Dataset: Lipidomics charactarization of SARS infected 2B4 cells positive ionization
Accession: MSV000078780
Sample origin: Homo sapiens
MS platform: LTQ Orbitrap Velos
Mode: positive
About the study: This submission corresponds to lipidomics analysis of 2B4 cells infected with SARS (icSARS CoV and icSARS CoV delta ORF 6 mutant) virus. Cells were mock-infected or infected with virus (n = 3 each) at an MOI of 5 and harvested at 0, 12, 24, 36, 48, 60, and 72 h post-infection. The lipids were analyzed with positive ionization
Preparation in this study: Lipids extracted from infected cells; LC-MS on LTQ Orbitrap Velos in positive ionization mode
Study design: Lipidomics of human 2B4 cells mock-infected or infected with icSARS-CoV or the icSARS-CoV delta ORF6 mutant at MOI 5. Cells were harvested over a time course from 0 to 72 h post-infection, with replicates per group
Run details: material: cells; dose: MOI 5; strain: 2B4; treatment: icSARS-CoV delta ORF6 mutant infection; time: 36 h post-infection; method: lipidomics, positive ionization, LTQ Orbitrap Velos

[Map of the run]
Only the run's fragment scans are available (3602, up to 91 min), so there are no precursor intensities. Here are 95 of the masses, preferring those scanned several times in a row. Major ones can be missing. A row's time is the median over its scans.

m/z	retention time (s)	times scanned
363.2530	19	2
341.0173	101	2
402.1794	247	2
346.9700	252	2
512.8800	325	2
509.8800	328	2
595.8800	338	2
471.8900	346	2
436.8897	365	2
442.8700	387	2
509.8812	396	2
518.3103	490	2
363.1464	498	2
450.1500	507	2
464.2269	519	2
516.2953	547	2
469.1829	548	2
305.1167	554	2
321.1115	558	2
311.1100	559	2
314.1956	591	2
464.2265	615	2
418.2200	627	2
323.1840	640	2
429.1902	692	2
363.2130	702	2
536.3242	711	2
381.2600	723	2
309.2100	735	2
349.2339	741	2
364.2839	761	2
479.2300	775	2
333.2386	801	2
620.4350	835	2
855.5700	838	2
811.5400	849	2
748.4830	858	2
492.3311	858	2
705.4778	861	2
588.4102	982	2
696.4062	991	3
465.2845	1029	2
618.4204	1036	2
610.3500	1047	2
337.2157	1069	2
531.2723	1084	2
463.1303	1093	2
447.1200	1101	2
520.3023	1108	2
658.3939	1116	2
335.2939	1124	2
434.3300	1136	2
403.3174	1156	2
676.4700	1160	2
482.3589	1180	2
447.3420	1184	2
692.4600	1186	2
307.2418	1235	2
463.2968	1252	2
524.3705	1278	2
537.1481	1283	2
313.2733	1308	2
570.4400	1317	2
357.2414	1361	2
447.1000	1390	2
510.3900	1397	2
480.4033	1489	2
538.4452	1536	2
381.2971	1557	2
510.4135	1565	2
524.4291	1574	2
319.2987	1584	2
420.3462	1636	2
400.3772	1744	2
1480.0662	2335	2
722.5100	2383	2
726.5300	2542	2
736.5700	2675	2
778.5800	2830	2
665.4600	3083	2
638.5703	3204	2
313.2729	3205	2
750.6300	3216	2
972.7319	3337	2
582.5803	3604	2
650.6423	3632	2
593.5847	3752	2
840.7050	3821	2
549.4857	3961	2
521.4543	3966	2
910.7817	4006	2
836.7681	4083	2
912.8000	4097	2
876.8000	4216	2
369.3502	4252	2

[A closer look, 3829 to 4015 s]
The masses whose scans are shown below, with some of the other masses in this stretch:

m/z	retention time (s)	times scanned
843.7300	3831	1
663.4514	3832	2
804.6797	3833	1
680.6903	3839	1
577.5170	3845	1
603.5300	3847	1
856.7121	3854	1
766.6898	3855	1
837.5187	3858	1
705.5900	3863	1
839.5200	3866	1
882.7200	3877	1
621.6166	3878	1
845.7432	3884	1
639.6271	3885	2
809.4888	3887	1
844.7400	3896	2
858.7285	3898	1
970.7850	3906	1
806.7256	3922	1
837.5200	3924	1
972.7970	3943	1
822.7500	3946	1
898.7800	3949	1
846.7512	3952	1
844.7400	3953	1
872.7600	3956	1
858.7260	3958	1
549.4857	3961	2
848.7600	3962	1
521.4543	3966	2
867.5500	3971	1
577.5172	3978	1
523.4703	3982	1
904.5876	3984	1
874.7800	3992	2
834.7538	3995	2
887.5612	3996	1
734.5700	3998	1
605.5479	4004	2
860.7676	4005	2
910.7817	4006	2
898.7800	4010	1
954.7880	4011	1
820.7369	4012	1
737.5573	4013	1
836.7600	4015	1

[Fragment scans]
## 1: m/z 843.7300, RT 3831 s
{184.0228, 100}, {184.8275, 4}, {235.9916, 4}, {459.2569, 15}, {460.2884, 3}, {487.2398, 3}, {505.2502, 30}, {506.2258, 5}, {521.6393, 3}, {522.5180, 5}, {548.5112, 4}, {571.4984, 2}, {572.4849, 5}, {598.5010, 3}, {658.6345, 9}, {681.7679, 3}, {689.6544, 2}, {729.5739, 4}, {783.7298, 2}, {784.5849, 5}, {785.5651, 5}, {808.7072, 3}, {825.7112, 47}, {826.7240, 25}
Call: Tentative composition C49H100N2O6P+. A better scan would help confirm this.

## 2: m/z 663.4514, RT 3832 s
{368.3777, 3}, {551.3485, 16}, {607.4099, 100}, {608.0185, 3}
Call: Tentative composition C42H64O4P+. A better scan would help confirm this.

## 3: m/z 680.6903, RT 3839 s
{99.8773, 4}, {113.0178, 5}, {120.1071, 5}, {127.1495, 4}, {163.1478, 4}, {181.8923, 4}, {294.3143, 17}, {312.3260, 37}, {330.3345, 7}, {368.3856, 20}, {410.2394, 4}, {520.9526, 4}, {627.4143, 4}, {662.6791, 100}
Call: Probably Cer 44:0;O2, C44H89NO3, as [M+H]+.
Annotated peaks: 662.6791 = C44H88NO2+ (loss of H2O); 330.3345 = C20H44NO2+; 312.3260 = C20H42NO+; 294.3143 = C20H40N+

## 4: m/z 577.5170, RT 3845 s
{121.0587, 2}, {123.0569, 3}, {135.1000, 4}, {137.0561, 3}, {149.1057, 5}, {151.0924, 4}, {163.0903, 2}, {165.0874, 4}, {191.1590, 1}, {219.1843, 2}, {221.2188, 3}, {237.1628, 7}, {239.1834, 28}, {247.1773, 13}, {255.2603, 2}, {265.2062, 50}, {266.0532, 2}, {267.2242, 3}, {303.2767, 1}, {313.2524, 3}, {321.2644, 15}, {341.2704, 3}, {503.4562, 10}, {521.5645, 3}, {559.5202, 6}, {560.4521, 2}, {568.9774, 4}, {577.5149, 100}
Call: Ion formula C37H69O4+; adduct and structure open. A better scan would help confirm this. Some main peaks are unassigned, so the spectrum may be mixed.

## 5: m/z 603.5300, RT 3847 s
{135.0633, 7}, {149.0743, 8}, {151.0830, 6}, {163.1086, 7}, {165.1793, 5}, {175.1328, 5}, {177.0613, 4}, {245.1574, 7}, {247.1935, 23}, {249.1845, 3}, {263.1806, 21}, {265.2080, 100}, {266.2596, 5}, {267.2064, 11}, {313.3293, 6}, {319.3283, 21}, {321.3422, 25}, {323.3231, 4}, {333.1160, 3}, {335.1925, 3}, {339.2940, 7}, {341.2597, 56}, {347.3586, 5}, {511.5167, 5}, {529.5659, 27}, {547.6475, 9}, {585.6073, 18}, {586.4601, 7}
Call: Tentative composition C39H71O4+. A better scan would help confirm this. Some main peaks are unassigned, so the spectrum may be mixed.

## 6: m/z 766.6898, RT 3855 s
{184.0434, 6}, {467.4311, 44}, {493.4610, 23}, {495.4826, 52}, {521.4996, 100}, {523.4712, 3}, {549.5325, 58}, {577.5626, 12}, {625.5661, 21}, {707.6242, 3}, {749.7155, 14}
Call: Tentative composition C47H92NO6+. A better scan would help confirm this.

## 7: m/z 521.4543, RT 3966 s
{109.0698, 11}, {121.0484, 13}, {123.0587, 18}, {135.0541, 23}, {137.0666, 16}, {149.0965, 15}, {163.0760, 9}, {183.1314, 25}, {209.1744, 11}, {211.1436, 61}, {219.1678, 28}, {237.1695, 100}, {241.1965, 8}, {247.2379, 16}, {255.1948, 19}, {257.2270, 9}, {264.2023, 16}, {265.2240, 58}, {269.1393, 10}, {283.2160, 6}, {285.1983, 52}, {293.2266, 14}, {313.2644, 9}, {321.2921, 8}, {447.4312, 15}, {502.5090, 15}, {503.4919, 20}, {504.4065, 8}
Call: Ion formula C33H61O4+; adduct and structure open. A better scan would help confirm this. Some main peaks are unassigned, so the spectrum may be mixed.

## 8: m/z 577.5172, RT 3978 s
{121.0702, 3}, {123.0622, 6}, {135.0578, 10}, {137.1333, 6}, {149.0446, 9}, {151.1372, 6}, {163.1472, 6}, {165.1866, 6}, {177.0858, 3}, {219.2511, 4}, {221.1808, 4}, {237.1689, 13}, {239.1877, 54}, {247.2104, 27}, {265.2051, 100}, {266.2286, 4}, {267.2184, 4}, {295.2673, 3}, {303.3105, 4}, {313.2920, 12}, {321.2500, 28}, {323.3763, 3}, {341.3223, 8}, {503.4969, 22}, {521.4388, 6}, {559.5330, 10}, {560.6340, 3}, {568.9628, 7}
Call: Tentative composition C37H69O4+. A better scan would help confirm this. Some main peaks are unassigned, so the spectrum may be mixed.

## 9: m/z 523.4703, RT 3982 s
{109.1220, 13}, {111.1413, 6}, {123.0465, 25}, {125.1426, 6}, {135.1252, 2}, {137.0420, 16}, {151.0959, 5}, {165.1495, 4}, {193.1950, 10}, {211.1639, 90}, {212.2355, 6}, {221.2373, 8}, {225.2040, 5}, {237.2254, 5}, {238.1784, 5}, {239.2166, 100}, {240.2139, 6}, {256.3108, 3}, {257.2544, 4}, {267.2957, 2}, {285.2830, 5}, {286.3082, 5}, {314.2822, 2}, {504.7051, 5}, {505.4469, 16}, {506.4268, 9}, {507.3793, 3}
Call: Ion formula C33H63O4+; adduct and structure open. A better scan would help confirm this.

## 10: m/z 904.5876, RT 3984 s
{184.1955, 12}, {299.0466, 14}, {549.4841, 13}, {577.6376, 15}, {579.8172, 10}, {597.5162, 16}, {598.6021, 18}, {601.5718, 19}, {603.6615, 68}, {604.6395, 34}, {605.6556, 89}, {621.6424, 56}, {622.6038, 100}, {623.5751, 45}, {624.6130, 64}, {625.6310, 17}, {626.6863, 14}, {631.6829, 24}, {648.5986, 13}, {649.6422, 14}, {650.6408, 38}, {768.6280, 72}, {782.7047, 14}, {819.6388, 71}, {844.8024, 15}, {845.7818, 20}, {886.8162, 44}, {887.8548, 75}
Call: Tentative composition C47H87NO13P+.

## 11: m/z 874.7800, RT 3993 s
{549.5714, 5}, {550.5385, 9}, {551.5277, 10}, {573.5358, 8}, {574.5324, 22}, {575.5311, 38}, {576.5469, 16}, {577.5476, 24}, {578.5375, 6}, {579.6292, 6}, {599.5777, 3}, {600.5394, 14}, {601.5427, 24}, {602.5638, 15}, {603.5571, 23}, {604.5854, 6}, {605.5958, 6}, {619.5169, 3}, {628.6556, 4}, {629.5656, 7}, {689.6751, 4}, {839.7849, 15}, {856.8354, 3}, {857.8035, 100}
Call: Ion formula C55H104NO6+; adduct and structure open. A better scan would help confirm this.

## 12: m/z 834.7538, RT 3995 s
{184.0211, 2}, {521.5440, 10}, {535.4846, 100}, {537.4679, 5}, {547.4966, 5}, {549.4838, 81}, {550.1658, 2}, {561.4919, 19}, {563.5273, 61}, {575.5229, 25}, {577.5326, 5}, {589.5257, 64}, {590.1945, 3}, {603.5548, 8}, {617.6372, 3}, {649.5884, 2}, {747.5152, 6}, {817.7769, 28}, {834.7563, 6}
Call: Ion formula C52H100NO6+; adduct and structure open.

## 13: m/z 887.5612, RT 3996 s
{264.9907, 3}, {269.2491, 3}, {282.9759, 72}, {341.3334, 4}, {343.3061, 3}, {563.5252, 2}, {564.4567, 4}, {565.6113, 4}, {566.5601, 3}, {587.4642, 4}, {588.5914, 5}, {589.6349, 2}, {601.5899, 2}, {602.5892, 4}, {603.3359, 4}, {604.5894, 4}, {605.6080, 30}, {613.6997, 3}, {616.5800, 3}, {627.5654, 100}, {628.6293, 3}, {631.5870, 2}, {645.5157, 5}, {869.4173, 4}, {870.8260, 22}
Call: Ion C45H85NaO13P+, likely [M+Na]+ of C45H85O13P; structure open. A better scan would help confirm this.
Annotated peaks: 627.5654 = C40H76NaO3+

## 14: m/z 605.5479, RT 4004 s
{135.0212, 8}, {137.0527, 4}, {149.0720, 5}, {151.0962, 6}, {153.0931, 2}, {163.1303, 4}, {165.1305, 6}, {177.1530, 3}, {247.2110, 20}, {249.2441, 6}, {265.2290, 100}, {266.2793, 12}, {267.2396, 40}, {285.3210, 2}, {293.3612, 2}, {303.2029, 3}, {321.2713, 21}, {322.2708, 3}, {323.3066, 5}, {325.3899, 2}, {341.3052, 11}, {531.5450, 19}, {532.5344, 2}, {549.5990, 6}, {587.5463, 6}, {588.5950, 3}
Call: Ion formula C39H73O4+; adduct and structure open. A better scan would help confirm this.

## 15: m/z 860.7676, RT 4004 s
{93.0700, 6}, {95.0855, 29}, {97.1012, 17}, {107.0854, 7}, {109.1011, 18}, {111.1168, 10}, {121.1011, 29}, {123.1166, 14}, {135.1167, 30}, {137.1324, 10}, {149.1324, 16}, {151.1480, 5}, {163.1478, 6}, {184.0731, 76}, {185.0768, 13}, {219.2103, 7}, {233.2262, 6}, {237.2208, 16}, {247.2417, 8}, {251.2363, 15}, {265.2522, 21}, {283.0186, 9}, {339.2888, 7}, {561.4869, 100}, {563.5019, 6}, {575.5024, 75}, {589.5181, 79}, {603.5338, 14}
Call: Level 3: TG 51:3 | C54H98O6 | [M+NH4]+.
Annotated peaks: 603.5338 = C39H71O4+; 589.5181 = C38H69O4+; 575.5024 = C37H67O4+; 563.5019 = C36H67O4+; 561.4869 = C36H65O4+; 339.2888 = C21H39O3+; 265.2522 = C18H33O+; 251.2363 = C17H31O+; 247.2417 = C18H31+; 237.2208 = C16H29O+; 233.2262 = C17H29+; 219.2103 = C16H27+; 163.1478 = C12H19+; 151.1480 = C11H19+; 149.1324 = C11H17+; 137.1324 = C10H17+; 135.1167 = C10H15+; 123.1166 = C9H15+; 121.1011 = C9H13+; 111.1168 = C8H15+; 109.1011 = C8H13+; 107.0854 = C8H11+; 97.1012 = C7H13+; 95.0855 = C7H11+; 93.0700 = C7H9+

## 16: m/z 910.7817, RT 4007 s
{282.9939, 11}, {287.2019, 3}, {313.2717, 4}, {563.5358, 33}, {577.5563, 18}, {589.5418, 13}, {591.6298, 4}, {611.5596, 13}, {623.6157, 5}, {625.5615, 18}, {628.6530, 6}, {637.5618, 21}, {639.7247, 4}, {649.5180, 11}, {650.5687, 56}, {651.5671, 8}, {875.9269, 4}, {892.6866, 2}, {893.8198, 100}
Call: Tentative composition C58H104NO6+.

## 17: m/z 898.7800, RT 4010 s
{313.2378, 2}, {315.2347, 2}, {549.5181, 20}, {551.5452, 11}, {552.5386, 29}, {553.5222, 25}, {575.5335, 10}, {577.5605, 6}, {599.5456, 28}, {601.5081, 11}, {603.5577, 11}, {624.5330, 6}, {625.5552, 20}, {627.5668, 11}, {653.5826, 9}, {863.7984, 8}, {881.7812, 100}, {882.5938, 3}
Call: Ion formula C57H104NO6+; adduct and structure open. A better scan would help confirm this.
Annotated peaks: 881.7812 = C57H103NO5+•; 653.5826 = C44H77O3+; 627.5668 = C42H75O3+; 625.5552 = C42H73O3+; 624.5330 = C41H70NO3+; 601.5081 = C38H67NO4+•; 553.5222 = C38H67NO+•

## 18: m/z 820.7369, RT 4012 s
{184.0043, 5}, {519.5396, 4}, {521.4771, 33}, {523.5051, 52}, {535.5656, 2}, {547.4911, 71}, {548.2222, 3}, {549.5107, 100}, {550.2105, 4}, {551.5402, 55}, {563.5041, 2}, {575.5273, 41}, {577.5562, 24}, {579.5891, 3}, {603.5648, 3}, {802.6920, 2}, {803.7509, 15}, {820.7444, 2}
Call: Tentative composition C51H98NO6+.
Annotated peaks: 820.7444 = C51H98NO6+ precursor; 577.5562 = C38H73O3+; 575.5273 = C37H69NO3+•; 551.5402 = C36H71O3+; 547.4911 = C32H67O6+; 523.5051 = C34H67O3+

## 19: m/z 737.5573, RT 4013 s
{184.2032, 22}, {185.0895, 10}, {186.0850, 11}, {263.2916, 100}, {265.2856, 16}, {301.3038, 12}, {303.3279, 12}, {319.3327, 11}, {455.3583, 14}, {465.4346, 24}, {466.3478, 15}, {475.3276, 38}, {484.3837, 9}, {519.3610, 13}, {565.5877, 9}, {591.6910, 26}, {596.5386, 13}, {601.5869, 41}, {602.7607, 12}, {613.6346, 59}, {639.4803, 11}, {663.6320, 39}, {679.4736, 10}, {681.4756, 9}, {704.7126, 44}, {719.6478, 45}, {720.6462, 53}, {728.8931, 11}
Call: Tentative composition C42H78N2O6P+. A better scan would help confirm this. Some main peaks are unassigned, so the spectrum may be mixed.

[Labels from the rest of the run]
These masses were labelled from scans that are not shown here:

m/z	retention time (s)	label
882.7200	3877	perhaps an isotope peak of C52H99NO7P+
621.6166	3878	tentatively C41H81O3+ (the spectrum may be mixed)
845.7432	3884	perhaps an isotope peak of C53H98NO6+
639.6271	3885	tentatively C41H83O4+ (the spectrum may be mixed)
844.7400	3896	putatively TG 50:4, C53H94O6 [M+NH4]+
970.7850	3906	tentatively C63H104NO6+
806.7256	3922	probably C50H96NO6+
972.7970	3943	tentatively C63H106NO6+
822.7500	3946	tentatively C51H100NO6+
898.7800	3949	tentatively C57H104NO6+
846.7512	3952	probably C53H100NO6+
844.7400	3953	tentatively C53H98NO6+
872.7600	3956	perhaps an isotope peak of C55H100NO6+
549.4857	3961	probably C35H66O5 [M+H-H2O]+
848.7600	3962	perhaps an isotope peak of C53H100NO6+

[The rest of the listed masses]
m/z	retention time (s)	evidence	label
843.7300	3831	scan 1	tentatively C49H100N2O6P+
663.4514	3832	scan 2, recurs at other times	tentatively C42H64O4P+ (perhaps background, or a peak's tail)
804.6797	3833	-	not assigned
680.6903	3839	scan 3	likely Cer 44:0;O2, C44H89NO3 [M+H]+
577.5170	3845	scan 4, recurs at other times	probably C37H69O4+ (the spectrum may be mixed) (perhaps background, or a peak's tail)
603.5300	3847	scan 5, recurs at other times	tentatively C39H71O4+ (the spectrum may be mixed) (perhaps background, or a peak's tail)
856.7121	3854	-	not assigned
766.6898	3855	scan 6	tentatively C47H92NO6+
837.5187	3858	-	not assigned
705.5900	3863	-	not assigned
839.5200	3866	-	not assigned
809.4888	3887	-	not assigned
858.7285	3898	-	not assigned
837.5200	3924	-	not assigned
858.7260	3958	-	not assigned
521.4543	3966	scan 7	probably C33H61O4+ (the spectrum may be mixed)
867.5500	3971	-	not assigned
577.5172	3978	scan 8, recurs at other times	tentatively C37H69O4+ (the spectrum may be mixed) (perhaps background, or a peak's tail)
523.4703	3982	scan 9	probably C33H63O4+
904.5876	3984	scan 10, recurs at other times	tentatively C47H87NO13P+ (perhaps background, or a peak's tail)
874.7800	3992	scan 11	probably C55H104NO6+
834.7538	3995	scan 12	probably C52H100NO6+
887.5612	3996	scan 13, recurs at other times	probably C45H85O13P [M+Na]+ (perhaps background, or a peak's tail)
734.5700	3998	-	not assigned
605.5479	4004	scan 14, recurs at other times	probably C39H73O4+ (perhaps background, or a peak's tail)
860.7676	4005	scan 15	TG 51:3, C54H98O6 [M+NH4]+
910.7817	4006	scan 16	tentatively C58H104NO6+
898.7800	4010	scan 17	probably C57H104NO6+
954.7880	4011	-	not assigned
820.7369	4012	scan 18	tentatively C51H98NO6+
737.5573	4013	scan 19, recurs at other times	tentatively C42H78N2O6P+ (the spectrum may be mixed) (perhaps background, or a peak's tail)
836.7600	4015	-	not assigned